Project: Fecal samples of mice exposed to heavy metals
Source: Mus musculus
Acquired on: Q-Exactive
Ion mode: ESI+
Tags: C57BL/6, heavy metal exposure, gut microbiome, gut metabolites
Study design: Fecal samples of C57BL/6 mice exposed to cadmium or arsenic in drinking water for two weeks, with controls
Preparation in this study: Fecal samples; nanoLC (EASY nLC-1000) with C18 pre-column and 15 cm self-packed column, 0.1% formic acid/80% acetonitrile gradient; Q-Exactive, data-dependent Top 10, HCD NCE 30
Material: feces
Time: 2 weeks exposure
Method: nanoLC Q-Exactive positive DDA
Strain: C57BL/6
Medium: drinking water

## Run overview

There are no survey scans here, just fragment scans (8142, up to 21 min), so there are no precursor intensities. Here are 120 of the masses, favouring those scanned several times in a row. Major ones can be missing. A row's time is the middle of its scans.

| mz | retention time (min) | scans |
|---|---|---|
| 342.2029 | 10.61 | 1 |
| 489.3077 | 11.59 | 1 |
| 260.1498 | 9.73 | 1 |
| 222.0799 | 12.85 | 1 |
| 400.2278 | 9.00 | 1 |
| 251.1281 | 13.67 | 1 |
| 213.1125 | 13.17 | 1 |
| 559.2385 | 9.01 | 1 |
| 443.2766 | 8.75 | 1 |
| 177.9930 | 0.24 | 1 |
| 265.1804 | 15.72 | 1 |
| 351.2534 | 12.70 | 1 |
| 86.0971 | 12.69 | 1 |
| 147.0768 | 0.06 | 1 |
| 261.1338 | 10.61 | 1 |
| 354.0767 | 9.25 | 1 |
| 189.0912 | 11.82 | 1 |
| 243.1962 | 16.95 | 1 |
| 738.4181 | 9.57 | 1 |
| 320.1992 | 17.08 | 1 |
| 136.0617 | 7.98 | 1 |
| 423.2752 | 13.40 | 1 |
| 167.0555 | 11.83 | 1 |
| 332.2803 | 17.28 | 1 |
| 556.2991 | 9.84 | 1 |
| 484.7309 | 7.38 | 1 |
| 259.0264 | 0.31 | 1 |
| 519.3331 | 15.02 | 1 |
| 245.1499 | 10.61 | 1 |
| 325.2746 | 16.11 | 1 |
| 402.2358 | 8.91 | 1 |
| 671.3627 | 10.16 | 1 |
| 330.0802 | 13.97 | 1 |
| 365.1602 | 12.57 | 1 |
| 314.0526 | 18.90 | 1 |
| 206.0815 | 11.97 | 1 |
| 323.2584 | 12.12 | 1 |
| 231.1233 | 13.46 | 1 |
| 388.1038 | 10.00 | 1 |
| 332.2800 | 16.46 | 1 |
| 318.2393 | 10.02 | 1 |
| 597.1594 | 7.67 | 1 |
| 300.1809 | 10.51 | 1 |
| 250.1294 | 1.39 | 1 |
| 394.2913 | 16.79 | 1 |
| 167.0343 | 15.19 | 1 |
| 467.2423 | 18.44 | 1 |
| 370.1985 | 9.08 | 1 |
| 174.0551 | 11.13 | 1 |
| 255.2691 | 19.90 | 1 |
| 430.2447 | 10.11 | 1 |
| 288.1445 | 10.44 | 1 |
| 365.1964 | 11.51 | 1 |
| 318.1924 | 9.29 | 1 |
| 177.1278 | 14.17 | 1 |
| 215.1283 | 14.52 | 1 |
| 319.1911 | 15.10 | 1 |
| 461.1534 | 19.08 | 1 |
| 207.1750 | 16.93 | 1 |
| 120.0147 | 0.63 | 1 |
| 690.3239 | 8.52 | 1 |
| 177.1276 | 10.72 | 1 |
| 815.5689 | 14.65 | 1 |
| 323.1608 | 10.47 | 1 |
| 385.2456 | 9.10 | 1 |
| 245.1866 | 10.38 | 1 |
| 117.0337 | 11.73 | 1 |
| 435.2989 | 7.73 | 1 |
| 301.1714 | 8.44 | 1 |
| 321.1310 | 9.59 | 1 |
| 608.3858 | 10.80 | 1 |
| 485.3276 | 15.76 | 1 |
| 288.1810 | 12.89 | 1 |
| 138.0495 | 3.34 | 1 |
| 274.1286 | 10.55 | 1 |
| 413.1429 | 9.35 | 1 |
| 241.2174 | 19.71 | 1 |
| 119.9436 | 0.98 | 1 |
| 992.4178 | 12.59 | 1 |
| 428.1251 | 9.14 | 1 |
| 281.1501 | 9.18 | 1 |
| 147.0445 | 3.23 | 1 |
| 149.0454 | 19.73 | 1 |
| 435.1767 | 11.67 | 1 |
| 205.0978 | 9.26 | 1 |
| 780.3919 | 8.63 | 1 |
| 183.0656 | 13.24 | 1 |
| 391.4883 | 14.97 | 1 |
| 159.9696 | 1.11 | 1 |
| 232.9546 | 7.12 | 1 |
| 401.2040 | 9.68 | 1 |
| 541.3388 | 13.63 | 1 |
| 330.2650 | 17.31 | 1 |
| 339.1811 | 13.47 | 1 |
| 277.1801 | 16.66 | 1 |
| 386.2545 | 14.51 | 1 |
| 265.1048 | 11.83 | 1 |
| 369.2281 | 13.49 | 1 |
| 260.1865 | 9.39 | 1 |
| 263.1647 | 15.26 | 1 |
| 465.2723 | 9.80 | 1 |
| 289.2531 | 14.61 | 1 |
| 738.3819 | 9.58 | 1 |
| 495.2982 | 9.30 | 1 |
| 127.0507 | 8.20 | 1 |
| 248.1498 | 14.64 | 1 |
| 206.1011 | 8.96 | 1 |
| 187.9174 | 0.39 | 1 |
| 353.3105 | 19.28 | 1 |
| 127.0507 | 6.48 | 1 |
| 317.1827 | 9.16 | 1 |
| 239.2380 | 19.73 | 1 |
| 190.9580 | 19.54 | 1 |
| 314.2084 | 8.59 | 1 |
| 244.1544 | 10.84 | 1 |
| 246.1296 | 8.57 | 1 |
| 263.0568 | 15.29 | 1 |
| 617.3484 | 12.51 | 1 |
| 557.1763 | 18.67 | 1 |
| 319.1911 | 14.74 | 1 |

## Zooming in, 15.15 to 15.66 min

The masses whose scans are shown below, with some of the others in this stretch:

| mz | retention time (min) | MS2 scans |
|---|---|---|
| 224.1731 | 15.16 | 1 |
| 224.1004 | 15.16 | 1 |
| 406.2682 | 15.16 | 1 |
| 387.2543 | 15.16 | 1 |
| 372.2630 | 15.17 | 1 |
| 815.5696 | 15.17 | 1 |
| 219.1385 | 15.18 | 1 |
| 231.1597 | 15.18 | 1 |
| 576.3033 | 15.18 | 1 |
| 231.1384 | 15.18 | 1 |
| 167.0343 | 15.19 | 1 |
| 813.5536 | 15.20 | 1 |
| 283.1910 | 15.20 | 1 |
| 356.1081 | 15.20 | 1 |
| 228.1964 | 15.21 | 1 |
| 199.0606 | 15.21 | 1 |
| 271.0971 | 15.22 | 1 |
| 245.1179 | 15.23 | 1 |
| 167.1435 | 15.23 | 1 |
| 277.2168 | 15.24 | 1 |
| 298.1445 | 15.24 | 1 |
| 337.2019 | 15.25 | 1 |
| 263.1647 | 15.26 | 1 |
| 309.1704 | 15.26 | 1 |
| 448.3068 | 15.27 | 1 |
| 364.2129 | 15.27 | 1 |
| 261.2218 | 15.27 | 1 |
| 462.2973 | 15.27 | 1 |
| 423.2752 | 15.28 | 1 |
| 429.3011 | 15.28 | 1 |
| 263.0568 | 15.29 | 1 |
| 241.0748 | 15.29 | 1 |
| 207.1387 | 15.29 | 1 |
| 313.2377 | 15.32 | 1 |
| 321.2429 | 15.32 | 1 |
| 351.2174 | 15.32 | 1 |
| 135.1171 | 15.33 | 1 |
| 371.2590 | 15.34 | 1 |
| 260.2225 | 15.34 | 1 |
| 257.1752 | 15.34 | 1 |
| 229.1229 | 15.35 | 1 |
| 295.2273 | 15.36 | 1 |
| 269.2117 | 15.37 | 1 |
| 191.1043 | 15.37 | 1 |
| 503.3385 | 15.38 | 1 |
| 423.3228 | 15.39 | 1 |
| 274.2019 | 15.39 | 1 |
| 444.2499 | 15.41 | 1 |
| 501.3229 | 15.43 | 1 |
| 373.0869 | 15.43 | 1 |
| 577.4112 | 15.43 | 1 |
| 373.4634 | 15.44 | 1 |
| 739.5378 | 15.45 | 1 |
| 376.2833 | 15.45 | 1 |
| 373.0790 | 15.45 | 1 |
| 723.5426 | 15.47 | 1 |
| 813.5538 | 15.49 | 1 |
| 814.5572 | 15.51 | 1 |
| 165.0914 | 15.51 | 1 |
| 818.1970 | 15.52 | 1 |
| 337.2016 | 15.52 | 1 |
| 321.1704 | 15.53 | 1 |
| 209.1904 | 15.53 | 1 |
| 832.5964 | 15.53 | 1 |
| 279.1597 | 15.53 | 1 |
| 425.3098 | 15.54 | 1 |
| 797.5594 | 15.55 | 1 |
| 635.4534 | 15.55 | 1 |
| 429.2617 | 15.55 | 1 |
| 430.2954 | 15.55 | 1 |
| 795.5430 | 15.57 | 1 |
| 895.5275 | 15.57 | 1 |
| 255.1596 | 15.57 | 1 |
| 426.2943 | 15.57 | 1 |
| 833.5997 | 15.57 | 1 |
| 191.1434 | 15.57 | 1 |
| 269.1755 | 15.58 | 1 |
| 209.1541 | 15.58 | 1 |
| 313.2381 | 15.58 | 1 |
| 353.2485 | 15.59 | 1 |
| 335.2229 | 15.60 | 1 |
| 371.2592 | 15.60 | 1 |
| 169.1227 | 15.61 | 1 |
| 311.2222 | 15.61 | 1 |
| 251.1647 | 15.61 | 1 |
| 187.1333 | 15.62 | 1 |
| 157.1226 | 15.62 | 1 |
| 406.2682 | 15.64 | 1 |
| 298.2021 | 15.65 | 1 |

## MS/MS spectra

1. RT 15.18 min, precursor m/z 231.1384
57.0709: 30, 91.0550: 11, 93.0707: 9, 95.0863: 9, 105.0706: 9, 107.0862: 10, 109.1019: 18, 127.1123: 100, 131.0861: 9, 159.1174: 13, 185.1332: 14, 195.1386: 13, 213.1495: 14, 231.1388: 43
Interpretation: Composition C15H19O2+; not identified further.
Peak assignments:
- m/z 231.1388 C15H19O2+ (precursor)
- m/z 185.1332 C14H17+
- m/z 159.1174 C12H15+
- m/z 131.0861 C10H11+
- m/z 127.1123 C8H15O+
- m/z 109.1019 C8H13+
- m/z 107.0862 C8H11+
- m/z 105.0706 C8H9+
- m/z 95.0863 C7H11+
- m/z 93.0707 C7H9+
- m/z 91.0550 C7H7+
- m/z 57.0709 C4H9+

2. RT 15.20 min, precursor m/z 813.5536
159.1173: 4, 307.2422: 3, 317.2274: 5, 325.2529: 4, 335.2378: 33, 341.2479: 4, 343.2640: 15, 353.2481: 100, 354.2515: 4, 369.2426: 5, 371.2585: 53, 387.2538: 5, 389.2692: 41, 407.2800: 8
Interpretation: Composition C48H77O10+; not identified further. Class: Steroids and steroid derivatives.
Peak assignments:
- m/z 407.2800 C24H39O5+
- m/z 389.2692 C24H37O4+
- m/z 387.2538 C24H35O4+
- m/z 371.2585 C24H35O3+
- m/z 369.2426 C24H33O3+
- m/z 353.2481 C24H33O2+
- m/z 343.2640 C23H35O2+
- m/z 341.2479 C23H33O2+
- m/z 335.2378 C24H31O+
- m/z 317.2274 C24H29+

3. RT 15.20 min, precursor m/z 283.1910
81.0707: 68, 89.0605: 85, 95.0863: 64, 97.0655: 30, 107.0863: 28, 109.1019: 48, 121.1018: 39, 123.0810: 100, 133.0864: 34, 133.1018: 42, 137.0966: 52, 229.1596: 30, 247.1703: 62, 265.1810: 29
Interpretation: C16H27O4+; most likely C16H26O4 as [M+H]+. No structure assigned.
Peak assignments:
- m/z 265.1810 C16H25O3+
- m/z 247.1703 C16H23O2+
- m/z 229.1596 C16H21O+
- m/z 137.0966 C9H13O+
- m/z 133.1018 C10H13+
- m/z 123.0810 C8H11O+
- m/z 121.1018 C9H13+
- m/z 109.1019 C8H13+
- m/z 107.0863 C8H11+
- m/z 97.0655 C6H9O+
- m/z 95.0863 C7H11+
- m/z 81.0707 C6H9+

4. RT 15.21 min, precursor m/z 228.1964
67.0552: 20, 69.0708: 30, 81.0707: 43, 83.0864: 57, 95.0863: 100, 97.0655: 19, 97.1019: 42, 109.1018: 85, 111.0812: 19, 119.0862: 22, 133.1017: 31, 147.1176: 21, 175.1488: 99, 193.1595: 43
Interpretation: Composition C13H26NO2+; not identified further. Class: Fatty Acyls.
Peak assignments:
- m/z 193.1595 C13H21O+
- m/z 175.1488 C13H19+
- m/z 147.1176 C11H15+
- m/z 133.1017 C10H13+
- m/z 119.0862 C9H11+
- m/z 111.0812 C7H11O+
- m/z 109.1018 C8H13+
- m/z 97.1019 C7H13+
- m/z 97.0655 C6H9O+
- m/z 95.0863 C7H11+
- m/z 83.0864 C6H11+
- m/z 81.0707 C6H9+
- m/z 69.0708 C5H9+
- m/z 67.0552 C5H7+

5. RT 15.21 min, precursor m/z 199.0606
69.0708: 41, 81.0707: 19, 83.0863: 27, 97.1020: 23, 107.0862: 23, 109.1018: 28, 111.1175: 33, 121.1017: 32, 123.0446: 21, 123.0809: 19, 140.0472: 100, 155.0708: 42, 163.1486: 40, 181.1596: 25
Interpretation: C9H11O5+; most likely C9H10O5 as [M+H]+. No structure assigned.
Chance of each structure for C9H10O5 [M+H]+:
- Syringic acid, COc1cc(C(=O)O)cc(OC)c1O (28%)
- 3-Hydroxy-4,5-dimethoxybenzoic acid, COc1cc(C(=O)O)cc(O)c1OC (13%)
- something else (59%)
Peak assignments:
- m/z 155.0708 C8H11O3+
- m/z 140.0472 C7H8O3+•
- m/z 123.0446 C7H7O2+
- m/z 83.0863 C6H11+
- m/z 81.0707 C6H9+
- m/z 69.0708 C5H9+

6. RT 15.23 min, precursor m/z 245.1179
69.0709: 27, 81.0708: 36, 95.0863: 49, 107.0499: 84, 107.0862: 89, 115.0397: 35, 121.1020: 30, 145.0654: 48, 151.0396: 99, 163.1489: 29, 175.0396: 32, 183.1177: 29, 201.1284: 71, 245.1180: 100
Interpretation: Composition C15H17O3+; not identified further.
Peak assignments:
- m/z 245.1180 C15H17O3+ (precursor)
- m/z 201.1284 C14H17O+
- m/z 183.1177 C14H15+
- m/z 175.0396 C10H7O3+
- m/z 151.0396 C8H7O3+
- m/z 145.0654 C10H9O+
- m/z 121.1020 C9H13+
- m/z 115.0397 C5H7O3+
- m/z 107.0862 C8H11+
- m/z 107.0499 C7H7O+
- m/z 95.0863 C7H11+
- m/z 81.0708 C6H9+
- m/z 69.0709 C5H9+

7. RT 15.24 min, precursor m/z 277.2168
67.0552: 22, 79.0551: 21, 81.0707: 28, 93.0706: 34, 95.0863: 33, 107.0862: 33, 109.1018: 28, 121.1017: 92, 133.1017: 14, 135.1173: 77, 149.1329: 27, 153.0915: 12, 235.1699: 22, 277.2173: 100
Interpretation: Composition C18H29O2+; not identified further.
Peak assignments:
- m/z 277.2173 C18H29O2+ (precursor)
- m/z 235.1699 C15H23O2+
- m/z 153.0915 C9H13O2+
- m/z 149.1329 C11H17+
- m/z 135.1173 C10H15+
- m/z 133.1017 C10H13+
- m/z 121.1017 C9H13+
- m/z 109.1018 C8H13+
- m/z 107.0862 C8H11+
- m/z 95.0863 C7H11+
- m/z 93.0706 C7H9+
- m/z 81.0707 C6H9+
- m/z 79.0551 C6H7+
- m/z 67.0552 C5H7+

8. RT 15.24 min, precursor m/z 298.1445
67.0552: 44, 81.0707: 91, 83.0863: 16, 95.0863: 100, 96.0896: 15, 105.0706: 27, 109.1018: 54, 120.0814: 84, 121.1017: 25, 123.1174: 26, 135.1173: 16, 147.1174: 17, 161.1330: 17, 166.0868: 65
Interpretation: Lipid FA 9:4 amide of phenylalanine (C18H19NO3, [M+H]+), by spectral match.
Peak assignments:
- m/z 166.0868 C9H12NO2+
- m/z 161.1330 C12H17+
- m/z 147.1174 C11H15+
- m/z 135.1173 C10H15+
- m/z 123.1174 C9H15+
- m/z 121.1017 C9H13+
- m/z 120.0814 C8H10N+
- m/z 109.1018 C8H13+
- m/z 105.0706 C8H9+
- m/z 95.0863 C7H11+
- m/z 83.0863 C6H11+
- m/z 81.0707 C6H9+
- m/z 67.0552 C5H7+

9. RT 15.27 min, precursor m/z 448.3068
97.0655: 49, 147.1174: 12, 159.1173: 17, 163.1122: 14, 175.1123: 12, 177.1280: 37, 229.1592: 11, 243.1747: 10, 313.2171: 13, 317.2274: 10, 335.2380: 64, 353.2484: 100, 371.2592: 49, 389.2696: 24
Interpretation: Composition C26H42NO5+; not identified further. Class: Steroids and steroid derivatives.
Peak assignments:
- m/z 389.2696 C24H37O4+
- m/z 371.2592 C24H35O3+
- m/z 353.2484 C24H33O2+
- m/z 335.2380 C24H31O+
- m/z 317.2274 C24H29+
- m/z 313.2171 C21H29O2+
- m/z 243.1747 C17H23O+
- m/z 229.1592 C16H21O+
- m/z 177.1280 C12H17O+
- m/z 175.1123 C12H15O+
- m/z 163.1122 C11H15O+
- m/z 159.1173 C12H15+
- m/z 147.1174 C11H15+
- m/z 97.0655 C6H9O+

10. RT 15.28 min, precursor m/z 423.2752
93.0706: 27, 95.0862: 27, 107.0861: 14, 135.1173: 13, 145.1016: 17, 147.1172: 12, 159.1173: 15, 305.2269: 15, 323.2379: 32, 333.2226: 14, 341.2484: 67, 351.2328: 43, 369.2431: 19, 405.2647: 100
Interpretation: C24H39O6+; most likely C24H38O6 as [M+H]+. No structure assigned.
Peak assignments:
- m/z 405.2647 C24H37O5+
- m/z 369.2431 C24H33O3+
- m/z 351.2328 C24H31O2+
- m/z 341.2484 C23H33O2+
- m/z 333.2226 C24H29O+
- m/z 323.2379 C23H31O+
- m/z 305.2269 C23H29+
- m/z 159.1173 C12H15+
- m/z 147.1172 C11H15+
- m/z 145.1016 C11H13+
- m/z 135.1173 C10H15+
- m/z 107.0861 C8H11+
- m/z 95.0862 C7H11+
- m/z 93.0706 C7H9+

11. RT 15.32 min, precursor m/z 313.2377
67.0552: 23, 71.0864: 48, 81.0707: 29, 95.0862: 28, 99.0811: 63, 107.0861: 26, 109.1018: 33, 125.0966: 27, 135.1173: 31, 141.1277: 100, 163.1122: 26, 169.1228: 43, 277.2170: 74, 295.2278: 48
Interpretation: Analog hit: FA 18:2;O3 | [M+H-H2O]+ | delta +2.0157 | +H2. That gives C18H33O4+. The formula is firmer than the structure.
Peak assignments:
- m/z 295.2278 C18H31O3+
- m/z 277.2170 C18H29O2+
- m/z 163.1122 C11H15O+
- m/z 135.1173 C10H15+
- m/z 125.0966 C8H13O+
- m/z 109.1018 C8H13+
- m/z 107.0861 C8H11+
- m/z 99.0811 C6H11O+
- m/z 95.0862 C7H11+
- m/z 81.0707 C6H9+
- m/z 71.0864 C5H11+
- m/z 67.0552 C5H7+

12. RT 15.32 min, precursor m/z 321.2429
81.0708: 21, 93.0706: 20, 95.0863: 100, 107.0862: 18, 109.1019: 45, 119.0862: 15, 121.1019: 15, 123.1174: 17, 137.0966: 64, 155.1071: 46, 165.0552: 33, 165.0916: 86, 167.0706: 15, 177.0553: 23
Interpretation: Composition C20H33O3+; not identified further.
Peak assignments:
- m/z 167.0706 C9H11O3+
- m/z 165.0916 C10H13O2+
- m/z 165.0552 C9H9O3+
- m/z 155.1071 C9H15O2+
- m/z 137.0966 C9H13O+
- m/z 123.1174 C9H15+
- m/z 121.1019 C9H13+
- m/z 119.0862 C9H11+
- m/z 109.1019 C8H13+
- m/z 107.0862 C8H11+
- m/z 95.0863 C7H11+
- m/z 93.0706 C7H9+
- m/z 81.0708 C6H9+

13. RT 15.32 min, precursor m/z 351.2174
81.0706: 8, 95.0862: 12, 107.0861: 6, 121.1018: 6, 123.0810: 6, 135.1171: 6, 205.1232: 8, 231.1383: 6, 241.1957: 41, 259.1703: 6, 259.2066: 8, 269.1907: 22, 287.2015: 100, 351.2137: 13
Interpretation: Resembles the [M+H]+ spectrum of Gibberellin A12 (C=C1CC23CC1CCC2C1(C)CCCC(C)(C(=O)O)C1C3C(=O)O, m/z 333.2060); the precursor differs by +H2O. Ion formula C20H31O5+. Likely change: water added: a hydrated form, or a less dehydrated ion of the same compound. The formula is firmer than the structure.
Peak assignments:
- m/z 287.2015 C19H27O2+
- m/z 269.1907 C19H25O+
- m/z 259.2066 C18H27O+
- m/z 241.1957 C18H25+
- m/z 231.1383 C15H19O2+
- m/z 135.1171 C10H15+
- m/z 123.0810 C8H11O+
- m/z 121.1018 C9H13+
- m/z 107.0861 C8H11+
- m/z 95.0862 C7H11+
- m/z 81.0706 C6H9+

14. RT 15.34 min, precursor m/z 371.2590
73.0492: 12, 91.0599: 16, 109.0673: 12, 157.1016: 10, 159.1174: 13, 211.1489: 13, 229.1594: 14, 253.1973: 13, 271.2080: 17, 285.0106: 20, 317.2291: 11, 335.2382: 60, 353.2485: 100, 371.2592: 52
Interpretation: Composition C24H35O3+; not identified further.
Peak assignments:
- m/z 371.2592 C24H35O3+ (precursor)
- m/z 353.2485 C24H33O2+
- m/z 335.2382 C24H31O+
- m/z 317.2291 C24H29+
- m/z 271.2080 C19H27O+
- m/z 253.1973 C19H25+
- m/z 229.1594 C16H21O+
- m/z 211.1489 C16H19+
- m/z 159.1174 C12H15+
- m/z 157.1016 C12H13+

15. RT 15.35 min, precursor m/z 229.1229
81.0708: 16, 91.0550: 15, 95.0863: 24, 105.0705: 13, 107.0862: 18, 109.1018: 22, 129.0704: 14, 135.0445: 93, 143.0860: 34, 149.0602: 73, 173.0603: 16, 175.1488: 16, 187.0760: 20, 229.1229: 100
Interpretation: Composition C15H17O2+; not identified further.
Peak assignments:
- m/z 229.1229 C15H17O2+ (precursor)
- m/z 187.0760 C12H11O2+
- m/z 173.0603 C11H9O2+
- m/z 149.0602 C9H9O2+
- m/z 143.0860 C11H11+
- m/z 135.0445 C8H7O2+
- m/z 129.0704 C10H9+
- m/z 109.1018 C8H13+
- m/z 107.0862 C8H11+
- m/z 105.0705 C8H9+
- m/z 95.0863 C7H11+
- m/z 91.0550 C7H7+
- m/z 81.0708 C6H9+

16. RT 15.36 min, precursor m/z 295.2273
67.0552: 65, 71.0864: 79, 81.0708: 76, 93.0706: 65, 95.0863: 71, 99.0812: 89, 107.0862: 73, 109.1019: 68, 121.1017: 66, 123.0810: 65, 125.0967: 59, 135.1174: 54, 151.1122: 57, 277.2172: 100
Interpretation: Composition C18H31O3+; not identified further.
Peak assignments:
- m/z 277.2172 C18H29O2+
- m/z 151.1122 C10H15O+
- m/z 135.1174 C10H15+
- m/z 125.0967 C8H13O+
- m/z 123.0810 C8H11O+
- m/z 121.1017 C9H13+
- m/z 109.1019 C8H13+
- m/z 107.0862 C8H11+
- m/z 99.0812 C6H11O+
- m/z 95.0863 C7H11+
- m/z 93.0706 C7H9+
- m/z 81.0708 C6H9+
- m/z 71.0864 C5H11+
- m/z 67.0552 C5H7+

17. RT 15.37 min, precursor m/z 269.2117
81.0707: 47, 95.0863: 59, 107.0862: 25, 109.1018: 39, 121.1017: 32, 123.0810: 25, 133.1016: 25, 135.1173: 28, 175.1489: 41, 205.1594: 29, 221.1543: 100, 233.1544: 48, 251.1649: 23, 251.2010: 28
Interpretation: Composition C16H29O3+; not identified further.
Peak assignments:
- m/z 251.2010 C16H27O2+
- m/z 221.1543 C14H21O2+
- m/z 205.1594 C14H21O+
- m/z 175.1489 C13H19+
- m/z 135.1173 C10H15+
- m/z 133.1016 C10H13+
- m/z 123.0810 C8H11O+
- m/z 121.1017 C9H13+
- m/z 109.1018 C8H13+
- m/z 107.0862 C8H11+
- m/z 95.0863 C7H11+
- m/z 81.0707 C6H9+

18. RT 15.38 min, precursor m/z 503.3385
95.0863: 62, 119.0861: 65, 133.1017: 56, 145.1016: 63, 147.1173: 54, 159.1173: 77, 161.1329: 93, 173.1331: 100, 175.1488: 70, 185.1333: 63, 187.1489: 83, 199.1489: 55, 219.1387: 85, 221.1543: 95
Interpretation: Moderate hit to ilexgeninA, CC1CCC2(C(=O)O)CCC3(C)C(=CCC4C5(C)CCC(O)C(C)(C(=O)O)C5CCC43C)C2C1(C)O; C30H46O6 as [M+H]+. The formula is firmer than the structure. Class: Prenol lipids.
Peak assignments:
- m/z 221.1543 C14H21O2+
- m/z 219.1387 C14H19O2+
- m/z 199.1489 C15H19+
- m/z 187.1489 C14H19+
- m/z 185.1333 C14H17+
- m/z 175.1488 C13H19+
- m/z 173.1331 C13H17+
- m/z 161.1329 C12H17+
- m/z 159.1173 C12H15+
- m/z 147.1173 C11H15+
- m/z 145.1016 C11H13+
- m/z 133.1017 C10H13+
- m/z 119.0861 C9H11+
- m/z 95.0863 C7H11+

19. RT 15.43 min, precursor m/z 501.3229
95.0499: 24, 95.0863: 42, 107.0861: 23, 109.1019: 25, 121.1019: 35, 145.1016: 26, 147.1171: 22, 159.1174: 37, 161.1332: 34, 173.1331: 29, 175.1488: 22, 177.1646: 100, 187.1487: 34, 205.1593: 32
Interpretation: Composition C30H45O6+; not identified further. Class: Prenol lipids.
Peak assignments:
- m/z 205.1593 C14H21O+
- m/z 187.1487 C14H19+
- m/z 177.1646 C13H21+
- m/z 175.1488 C13H19+
- m/z 173.1331 C13H17+
- m/z 161.1332 C12H17+
- m/z 159.1174 C12H15+
- m/z 147.1171 C11H15+
- m/z 145.1016 C11H13+
- m/z 121.1019 C9H13+
- m/z 109.1019 C8H13+
- m/z 107.0861 C8H11+
- m/z 95.0863 C7H11+
- m/z 95.0499 C6H7O+

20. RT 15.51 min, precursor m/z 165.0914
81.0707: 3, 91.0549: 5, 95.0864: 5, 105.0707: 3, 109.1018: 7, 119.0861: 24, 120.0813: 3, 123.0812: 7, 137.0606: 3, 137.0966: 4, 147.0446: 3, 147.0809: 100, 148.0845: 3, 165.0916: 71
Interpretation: Composition C10H13O2+; not identified further.
Peak assignments:
- m/z 165.0916 C10H13O2+ (precursor)
- m/z 147.0809 C10H11O+
- m/z 137.0966 C9H13O+
- m/z 123.0812 C8H11O+
- m/z 119.0861 C9H11+
- m/z 109.1018 C8H13+
- m/z 95.0864 C7H11+
- m/z 91.0549 C7H7+

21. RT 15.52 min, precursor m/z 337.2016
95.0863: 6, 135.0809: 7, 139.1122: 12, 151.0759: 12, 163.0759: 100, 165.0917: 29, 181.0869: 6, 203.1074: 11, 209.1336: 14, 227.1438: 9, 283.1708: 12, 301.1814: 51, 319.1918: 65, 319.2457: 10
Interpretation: Composition C19H29O5+; not identified further.
Peak assignments:
- m/z 319.1918 C19H27O4+
- m/z 301.1814 C19H25O3+
- m/z 283.1708 C19H23O2+
- m/z 227.1438 C16H19O+
- m/z 209.1336 C16H17+
- m/z 203.1074 C13H15O2+
- m/z 181.0869 C10H13O3+
- m/z 165.0917 C10H13O2+
- m/z 163.0759 C10H11O2+
- m/z 151.0759 C9H11O2+
- m/z 139.1122 C9H15O+
- m/z 135.0809 C9H11O+
- m/z 95.0863 C7H11+

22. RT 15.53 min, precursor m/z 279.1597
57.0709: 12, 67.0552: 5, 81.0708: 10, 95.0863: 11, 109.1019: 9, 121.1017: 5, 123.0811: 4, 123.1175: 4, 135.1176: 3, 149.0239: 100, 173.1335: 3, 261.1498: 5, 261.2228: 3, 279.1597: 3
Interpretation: C16H22O4, [M+H]+: Dibutyl phthalate or an isomer (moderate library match). c1(C(=O)OCCCC)ccccc1C(=O)OCCCC. Class: Benzenoids / Benzene and substituted derivatives.
Peak assignments:
- m/z 279.1597 C16H23O4+ (precursor)
- m/z 149.0239 C8H5O3+
- m/z 135.1176 C10H15+
- m/z 123.1175 C9H15+
- m/z 123.0811 C8H11O+
- m/z 121.1017 C9H13+
- m/z 109.1019 C8H13+
- m/z 95.0863 C7H11+
- m/z 81.0708 C6H9+
- m/z 67.0552 C5H7+

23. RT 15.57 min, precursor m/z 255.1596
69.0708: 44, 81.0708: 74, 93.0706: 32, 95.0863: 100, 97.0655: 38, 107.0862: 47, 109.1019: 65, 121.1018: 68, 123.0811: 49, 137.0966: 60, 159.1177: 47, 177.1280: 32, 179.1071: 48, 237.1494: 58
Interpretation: C14H23O4+; most likely C14H22O4 as [M+H]+. No structure assigned.
Peak assignments:
- m/z 237.1494 C14H21O3+
- m/z 179.1071 C11H15O2+
- m/z 177.1280 C12H17O+
- m/z 159.1177 C12H15+
- m/z 137.0966 C9H13O+
- m/z 123.0811 C8H11O+
- m/z 121.1018 C9H13+
- m/z 109.1019 C8H13+
- m/z 107.0862 C8H11+
- m/z 97.0655 C6H9O+
- m/z 95.0863 C7H11+
- m/z 93.0706 C7H9+
- m/z 81.0708 C6H9+
- m/z 69.0708 C5H9+

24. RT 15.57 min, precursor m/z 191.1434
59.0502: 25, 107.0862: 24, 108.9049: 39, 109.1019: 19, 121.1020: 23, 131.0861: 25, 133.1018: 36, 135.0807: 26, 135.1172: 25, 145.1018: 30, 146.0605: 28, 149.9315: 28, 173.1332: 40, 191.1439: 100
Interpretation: Composition C13H19O+; not identified further.
Chance of each structure for C13H18O [M+H]+:
- 4-(2,6,6-trimethylcyclohex-2-en-1-ylidene)but-3-en-2-one, CC(=O)C=C=C1C(C)=CCCC1(C)C (11%)
- 4-(6,6-dimethyl-2-bicyclo[3.1.1]hept-2-enyl)but-3-en-2-one, CC(=O)C=CC1=CCC2CC1C2(C)C (8%)
- something else (81%)
Peak assignments:
- m/z 191.1439 C13H19O+ (precursor)
- m/z 173.1332 C13H17+
- m/z 145.1018 C11H13+
- m/z 135.1172 C10H15+
- m/z 135.0807 C9H11O+
- m/z 133.1018 C10H13+
- m/z 131.0861 C10H11+
- m/z 121.1020 C9H13+
- m/z 109.1019 C8H13+
- m/z 107.0862 C8H11+
- m/z 59.0502 C3H7O+

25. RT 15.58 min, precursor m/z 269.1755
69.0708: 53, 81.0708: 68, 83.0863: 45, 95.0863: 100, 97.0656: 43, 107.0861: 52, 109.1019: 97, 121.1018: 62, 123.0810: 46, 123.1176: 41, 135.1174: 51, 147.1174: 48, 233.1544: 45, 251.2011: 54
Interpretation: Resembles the [M+H-H2O]+ spectrum of Dihydroartemisinin (CC1CCC2C(C)C(O)OC3OC4(C)CCC1C32OO4, m/z 267.1591); the precursor differs by +H2. That gives C15H25O4+. Likely change: two more hydrogens (a reduced form). The scaffold is a hypothesis.
Peak assignments:
- m/z 233.1544 C15H21O2+
- m/z 147.1174 C11H15+
- m/z 135.1174 C10H15+
- m/z 123.1176 C9H15+
- m/z 123.0810 C8H11O+
- m/z 121.1018 C9H13+
- m/z 109.1019 C8H13+
- m/z 107.0861 C8H11+
- m/z 97.0656 C6H9O+
- m/z 95.0863 C7H11+
- m/z 83.0863 C6H11+
- m/z 81.0708 C6H9+
- m/z 69.0708 C5H9+

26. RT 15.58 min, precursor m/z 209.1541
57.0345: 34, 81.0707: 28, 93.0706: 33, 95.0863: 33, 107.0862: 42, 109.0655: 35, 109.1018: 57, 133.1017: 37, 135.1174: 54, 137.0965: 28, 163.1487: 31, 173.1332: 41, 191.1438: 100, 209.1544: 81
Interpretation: Composition C13H21O2+; not identified further.
Peak assignments:
- m/z 209.1544 C13H21O2+ (precursor)
- m/z 191.1438 C13H19O+
- m/z 173.1332 C13H17+
- m/z 163.1487 C12H19+
- m/z 137.0965 C9H13O+
- m/z 135.1174 C10H15+
- m/z 133.1017 C10H13+
- m/z 109.1018 C8H13+
- m/z 109.0655 C7H9O+
- m/z 107.0862 C8H11+
- m/z 95.0863 C7H11+
- m/z 93.0706 C7H9+
- m/z 81.0707 C6H9+
- m/z 57.0345 C3H5O+

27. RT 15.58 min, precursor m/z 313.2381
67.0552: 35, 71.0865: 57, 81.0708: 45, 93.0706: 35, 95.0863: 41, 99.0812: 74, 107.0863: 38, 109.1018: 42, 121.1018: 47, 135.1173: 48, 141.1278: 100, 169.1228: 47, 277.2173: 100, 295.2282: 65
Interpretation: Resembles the [M+H-H2O]+ spectrum of FA 18:2;O3 (m/z 311.2217); the precursor differs by +H2. Ion formula C18H33O4+. Probably two more hydrogens (a reduced form); the site is not known. The scaffold is a hypothesis.
Peak assignments:
- m/z 295.2282 C18H31O3+
- m/z 277.2173 C18H29O2+
- m/z 135.1173 C10H15+
- m/z 121.1018 C9H13+
- m/z 109.1018 C8H13+
- m/z 107.0863 C8H11+
- m/z 99.0812 C6H11O+
- m/z 95.0863 C7H11+
- m/z 93.0706 C7H9+
- m/z 81.0708 C6H9+
- m/z 71.0865 C5H11+
- m/z 67.0552 C5H7+

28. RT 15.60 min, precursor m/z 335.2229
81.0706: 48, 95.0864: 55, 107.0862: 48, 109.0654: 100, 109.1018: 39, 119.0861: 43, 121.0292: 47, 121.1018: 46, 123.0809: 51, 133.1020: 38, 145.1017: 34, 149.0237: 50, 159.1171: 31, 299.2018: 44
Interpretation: C20H31O4+; most likely C20H30O4 as [M+H]+. No structure assigned.
Peak assignments:
- m/z 299.2018 C20H27O2+
- m/z 159.1171 C12H15+
- m/z 149.0237 C8H5O3+
- m/z 145.1017 C11H13+
- m/z 133.1020 C10H13+
- m/z 123.0809 C8H11O+
- m/z 121.1018 C9H13+
- m/z 121.0292 C7H5O2+
- m/z 119.0861 C9H11+
- m/z 109.1018 C8H13+
- m/z 109.0654 C7H9O+
- m/z 107.0862 C8H11+
- m/z 95.0864 C7H11+
- m/z 81.0706 C6H9+

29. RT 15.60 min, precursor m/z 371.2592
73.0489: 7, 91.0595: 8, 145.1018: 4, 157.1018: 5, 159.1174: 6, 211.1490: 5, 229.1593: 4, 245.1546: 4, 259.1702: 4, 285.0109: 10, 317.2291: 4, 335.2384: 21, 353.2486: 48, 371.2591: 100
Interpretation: Composition C24H35O3+; not identified further. Class: Steroids and steroid derivatives.
Peak assignments:
- m/z 371.2591 C24H35O3+ (precursor)
- m/z 353.2486 C24H33O2+
- m/z 335.2384 C24H31O+
- m/z 317.2291 C24H29+
- m/z 259.1702 C17H23O2+
- m/z 245.1546 C16H21O2+
- m/z 229.1593 C16H21O+
- m/z 211.1490 C16H19+
- m/z 159.1174 C12H15+
- m/z 157.1018 C12H13+
- m/z 145.1018 C11H13+

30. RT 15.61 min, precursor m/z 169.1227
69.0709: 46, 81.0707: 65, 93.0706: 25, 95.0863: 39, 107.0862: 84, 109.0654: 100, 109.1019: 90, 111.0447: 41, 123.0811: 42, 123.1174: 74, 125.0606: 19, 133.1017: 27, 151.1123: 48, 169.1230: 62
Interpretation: Composition C10H17O2+; not identified further.
Peak assignments:
- m/z 169.1230 C10H17O2+ (precursor)
- m/z 151.1123 C10H15O+
- m/z 133.1017 C10H13+
- m/z 125.0606 C7H9O2+
- m/z 123.1174 C9H15+
- m/z 123.0811 C8H11O+
- m/z 111.0447 C6H7O2+
- m/z 109.1019 C8H13+
- m/z 109.0654 C7H9O+
- m/z 107.0862 C8H11+
- m/z 95.0863 C7H11+
- m/z 93.0706 C7H9+
- m/z 81.0707 C6H9+
- m/z 69.0709 C5H9+

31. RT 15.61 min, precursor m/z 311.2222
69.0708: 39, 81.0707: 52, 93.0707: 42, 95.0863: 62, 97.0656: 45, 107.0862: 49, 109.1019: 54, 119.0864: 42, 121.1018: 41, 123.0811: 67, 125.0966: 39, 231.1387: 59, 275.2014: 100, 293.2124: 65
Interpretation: Composition C18H31O4+; not identified further.
Peak assignments:
- m/z 293.2124 C18H29O3+
- m/z 275.2014 C18H27O2+
- m/z 231.1387 C15H19O2+
- m/z 125.0966 C8H13O+
- m/z 123.0811 C8H11O+
- m/z 121.1018 C9H13+
- m/z 119.0864 C9H11+
- m/z 109.1019 C8H13+
- m/z 107.0862 C8H11+
- m/z 97.0656 C6H9O+
- m/z 95.0863 C7H11+
- m/z 93.0707 C7H9+
- m/z 81.0707 C6H9+
- m/z 69.0708 C5H9+

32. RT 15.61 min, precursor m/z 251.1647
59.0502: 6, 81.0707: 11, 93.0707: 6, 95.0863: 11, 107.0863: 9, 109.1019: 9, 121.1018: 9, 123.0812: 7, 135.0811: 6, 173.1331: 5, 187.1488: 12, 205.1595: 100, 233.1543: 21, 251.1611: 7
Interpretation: Composition C15H23O3+; not identified further.
Peak assignments:
- m/z 233.1543 C15H21O2+
- m/z 205.1595 C14H21O+
- m/z 187.1488 C14H19+
- m/z 173.1331 C13H17+
- m/z 135.0811 C9H11O+
- m/z 123.0812 C8H11O+
- m/z 121.1018 C9H13+
- m/z 109.1019 C8H13+
- m/z 107.0863 C8H11+
- m/z 95.0863 C7H11+
- m/z 93.0707 C7H9+
- m/z 81.0707 C6H9+
- m/z 59.0502 C3H7O+

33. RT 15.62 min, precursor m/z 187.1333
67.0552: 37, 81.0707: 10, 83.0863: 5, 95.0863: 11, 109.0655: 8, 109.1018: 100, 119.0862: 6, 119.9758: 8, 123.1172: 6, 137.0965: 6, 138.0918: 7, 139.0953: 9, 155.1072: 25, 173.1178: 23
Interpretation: Composition C10H19O3+; not identified further.
Peak assignments:
- m/z 173.1178 C9H17O3+
- m/z 155.1072 C9H15O2+
- m/z 137.0965 C9H13O+
- m/z 123.1172 C9H15+
- m/z 119.0862 C9H11+
- m/z 109.1018 C8H13+
- m/z 109.0655 C7H9O+
- m/z 95.0863 C7H11+
- m/z 83.0863 C6H11+
- m/z 81.0707 C6H9+
- m/z 67.0552 C5H7+

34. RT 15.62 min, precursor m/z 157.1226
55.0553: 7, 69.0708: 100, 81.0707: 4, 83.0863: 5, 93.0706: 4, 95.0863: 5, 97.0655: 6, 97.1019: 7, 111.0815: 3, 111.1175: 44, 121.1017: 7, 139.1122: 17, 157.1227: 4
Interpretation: C9H17O2+; most likely C9H16O2 as [M+H]+. No structure assigned. Class: Lactones.
Chance of each structure for C9H16O2 [M+H]+:
- Delta-nonalactone, CCCCC1CCCC(=O)O1 (5%)
- 5-butan-2-yl-3-methyloxolan-2-one, CCC(C)C1CC(C)C(=O)O1 (4%)
- 3-methyl-6-propyloxan-2-one, CCCC1CCC(C)C(=O)O1 (4%)
- 7-ethyl-3-methyloxepan-2-one, CCC1CCCC(C)C(=O)O1 (4%)
- something else (83%)
Peak assignments:
- m/z 157.1227 C9H17O2+ (precursor)
- m/z 139.1122 C9H15O+
- m/z 121.1017 C9H13+
- m/z 111.1175 C8H15+
- m/z 97.1019 C7H13+
- m/z 97.0655 C6H9O+
- m/z 95.0863 C7H11+
- m/z 93.0706 C7H9+
- m/z 83.0863 C6H11+
- m/z 69.0708 C5H9+
- m/z 55.0553 C4H7+

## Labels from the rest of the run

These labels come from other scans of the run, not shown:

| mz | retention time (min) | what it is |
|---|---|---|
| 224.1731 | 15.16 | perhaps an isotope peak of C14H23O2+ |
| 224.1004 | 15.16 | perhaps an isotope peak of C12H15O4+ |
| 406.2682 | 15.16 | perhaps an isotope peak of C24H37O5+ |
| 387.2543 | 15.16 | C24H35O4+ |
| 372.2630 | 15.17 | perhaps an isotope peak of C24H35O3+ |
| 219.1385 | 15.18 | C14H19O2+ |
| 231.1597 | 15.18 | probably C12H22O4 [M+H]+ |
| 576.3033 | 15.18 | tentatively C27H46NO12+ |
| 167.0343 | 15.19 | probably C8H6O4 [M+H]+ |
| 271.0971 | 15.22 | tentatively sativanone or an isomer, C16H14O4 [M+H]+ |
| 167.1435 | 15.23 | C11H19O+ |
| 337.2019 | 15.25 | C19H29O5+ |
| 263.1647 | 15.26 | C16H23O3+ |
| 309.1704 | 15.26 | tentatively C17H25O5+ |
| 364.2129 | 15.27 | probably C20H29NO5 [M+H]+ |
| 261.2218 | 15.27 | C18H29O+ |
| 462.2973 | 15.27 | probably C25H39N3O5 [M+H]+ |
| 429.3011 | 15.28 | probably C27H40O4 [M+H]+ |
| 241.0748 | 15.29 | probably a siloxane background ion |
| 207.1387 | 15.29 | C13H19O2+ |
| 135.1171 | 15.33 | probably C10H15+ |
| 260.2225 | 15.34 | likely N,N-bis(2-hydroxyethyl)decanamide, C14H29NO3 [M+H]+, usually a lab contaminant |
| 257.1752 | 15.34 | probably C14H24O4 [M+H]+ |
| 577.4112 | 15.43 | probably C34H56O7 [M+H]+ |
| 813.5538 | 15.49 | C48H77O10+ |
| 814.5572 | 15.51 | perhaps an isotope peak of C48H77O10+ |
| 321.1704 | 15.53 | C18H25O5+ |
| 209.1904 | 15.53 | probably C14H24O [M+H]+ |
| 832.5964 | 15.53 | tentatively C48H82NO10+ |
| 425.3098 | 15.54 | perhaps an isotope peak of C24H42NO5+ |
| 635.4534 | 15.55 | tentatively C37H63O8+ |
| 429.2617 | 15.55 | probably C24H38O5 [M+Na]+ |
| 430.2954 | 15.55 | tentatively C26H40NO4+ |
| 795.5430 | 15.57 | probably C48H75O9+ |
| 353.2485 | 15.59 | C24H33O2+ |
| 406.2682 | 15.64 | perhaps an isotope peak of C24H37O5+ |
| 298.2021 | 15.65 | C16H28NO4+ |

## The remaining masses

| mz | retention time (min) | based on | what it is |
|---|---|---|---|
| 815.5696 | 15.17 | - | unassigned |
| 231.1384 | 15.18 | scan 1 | C15H19O2+ |
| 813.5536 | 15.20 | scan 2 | C48H77O10+ |
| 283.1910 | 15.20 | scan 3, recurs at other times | probably C16H26O4 [M+H]+ (perhaps background, or a peak's tail) |
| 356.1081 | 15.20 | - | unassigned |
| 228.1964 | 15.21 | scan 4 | C13H26NO2+ |
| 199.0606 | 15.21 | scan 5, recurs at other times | probably C9H10O5 [M+H]+ (perhaps background, or a peak's tail) |
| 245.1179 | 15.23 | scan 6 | C15H17O3+ |
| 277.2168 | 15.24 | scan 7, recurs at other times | C18H29O2+ (perhaps background, or a peak's tail) |
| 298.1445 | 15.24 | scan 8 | putatively FA 9:4 amide of phenylalanine, C18H19NO3 [M+H]+ |
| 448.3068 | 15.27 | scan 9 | C26H42NO5+ |
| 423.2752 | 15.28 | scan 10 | probably C24H38O6 [M+H]+ |
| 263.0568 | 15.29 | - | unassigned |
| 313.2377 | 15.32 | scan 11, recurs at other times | C18H33O4+ (perhaps background, or a peak's tail) |
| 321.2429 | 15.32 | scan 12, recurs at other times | C20H33O3+ (perhaps background, or a peak's tail) |
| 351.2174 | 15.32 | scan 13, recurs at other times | C20H31O5+ (perhaps background, or a peak's tail) |
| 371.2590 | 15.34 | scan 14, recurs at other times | C24H35O3+ (perhaps background, or a peak's tail) |
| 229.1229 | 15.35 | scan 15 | C15H17O2+ |
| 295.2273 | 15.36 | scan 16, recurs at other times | C18H31O3+ (perhaps background, or a peak's tail) |
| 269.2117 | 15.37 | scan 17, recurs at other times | C16H29O3+ (perhaps background, or a peak's tail) |
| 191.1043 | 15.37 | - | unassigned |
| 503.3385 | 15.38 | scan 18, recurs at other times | tentatively ilexgeninA or an isomer, C30H46O6 [M+H]+ (perhaps background, or a peak's tail) |
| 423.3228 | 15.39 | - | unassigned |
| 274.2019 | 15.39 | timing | probably [M+NH4]+ of the molecule that gives 257.1752 (C14H24O4) |
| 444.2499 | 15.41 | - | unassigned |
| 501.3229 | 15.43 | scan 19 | C30H45O6+ |
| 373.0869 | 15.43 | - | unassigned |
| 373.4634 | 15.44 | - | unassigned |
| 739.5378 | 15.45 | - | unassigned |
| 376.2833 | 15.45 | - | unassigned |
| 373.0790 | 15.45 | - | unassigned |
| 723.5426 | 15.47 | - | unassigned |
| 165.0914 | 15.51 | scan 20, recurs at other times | C10H13O2+ (perhaps background, or a peak's tail) |
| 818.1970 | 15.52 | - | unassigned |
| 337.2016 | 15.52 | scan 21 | C19H29O5+ |
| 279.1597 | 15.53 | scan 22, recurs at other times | tentatively Dibutyl phthalate or an isomer, C16H22O4 [M+H]+, usually a lab contaminant (perhaps background, or a peak's tail) |
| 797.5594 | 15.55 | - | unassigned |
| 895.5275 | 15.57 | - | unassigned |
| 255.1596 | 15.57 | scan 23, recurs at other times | probably C14H22O4 [M+H]+ (perhaps background, or a peak's tail) |
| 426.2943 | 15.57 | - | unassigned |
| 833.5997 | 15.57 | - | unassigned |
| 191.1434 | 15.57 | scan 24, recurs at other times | C13H19O+ (perhaps background, or a peak's tail) |
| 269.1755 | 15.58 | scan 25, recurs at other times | C15H25O4+ (perhaps background, or a peak's tail) |
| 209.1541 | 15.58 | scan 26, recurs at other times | C13H21O2+ (perhaps background, or a peak's tail) |
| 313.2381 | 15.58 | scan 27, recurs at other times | C18H33O4+ (perhaps background, or a peak's tail) |
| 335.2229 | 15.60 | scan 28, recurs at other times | probably C20H30O4 [M+H]+ (perhaps background, or a peak's tail) |
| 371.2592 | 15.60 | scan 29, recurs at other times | C24H35O3+ (perhaps background, or a peak's tail) |
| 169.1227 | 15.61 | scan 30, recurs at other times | C10H17O2+ (perhaps background, or a peak's tail) |
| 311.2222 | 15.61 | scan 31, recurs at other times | C18H31O4+ (perhaps background, or a peak's tail) |
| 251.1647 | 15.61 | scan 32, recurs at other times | C15H23O3+ (perhaps background, or a peak's tail) |
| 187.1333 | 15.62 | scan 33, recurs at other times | C10H19O3+ (perhaps background, or a peak's tail) |
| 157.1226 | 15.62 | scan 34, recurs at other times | probably C9H16O2 [M+H]+ (perhaps background, or a peak's tail) |

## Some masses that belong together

- At 15.34 min, 2 masses probably come from one molecule, C14H24O4: 257.1752 [M+H]+ and 274.2019 [M+NH4]+.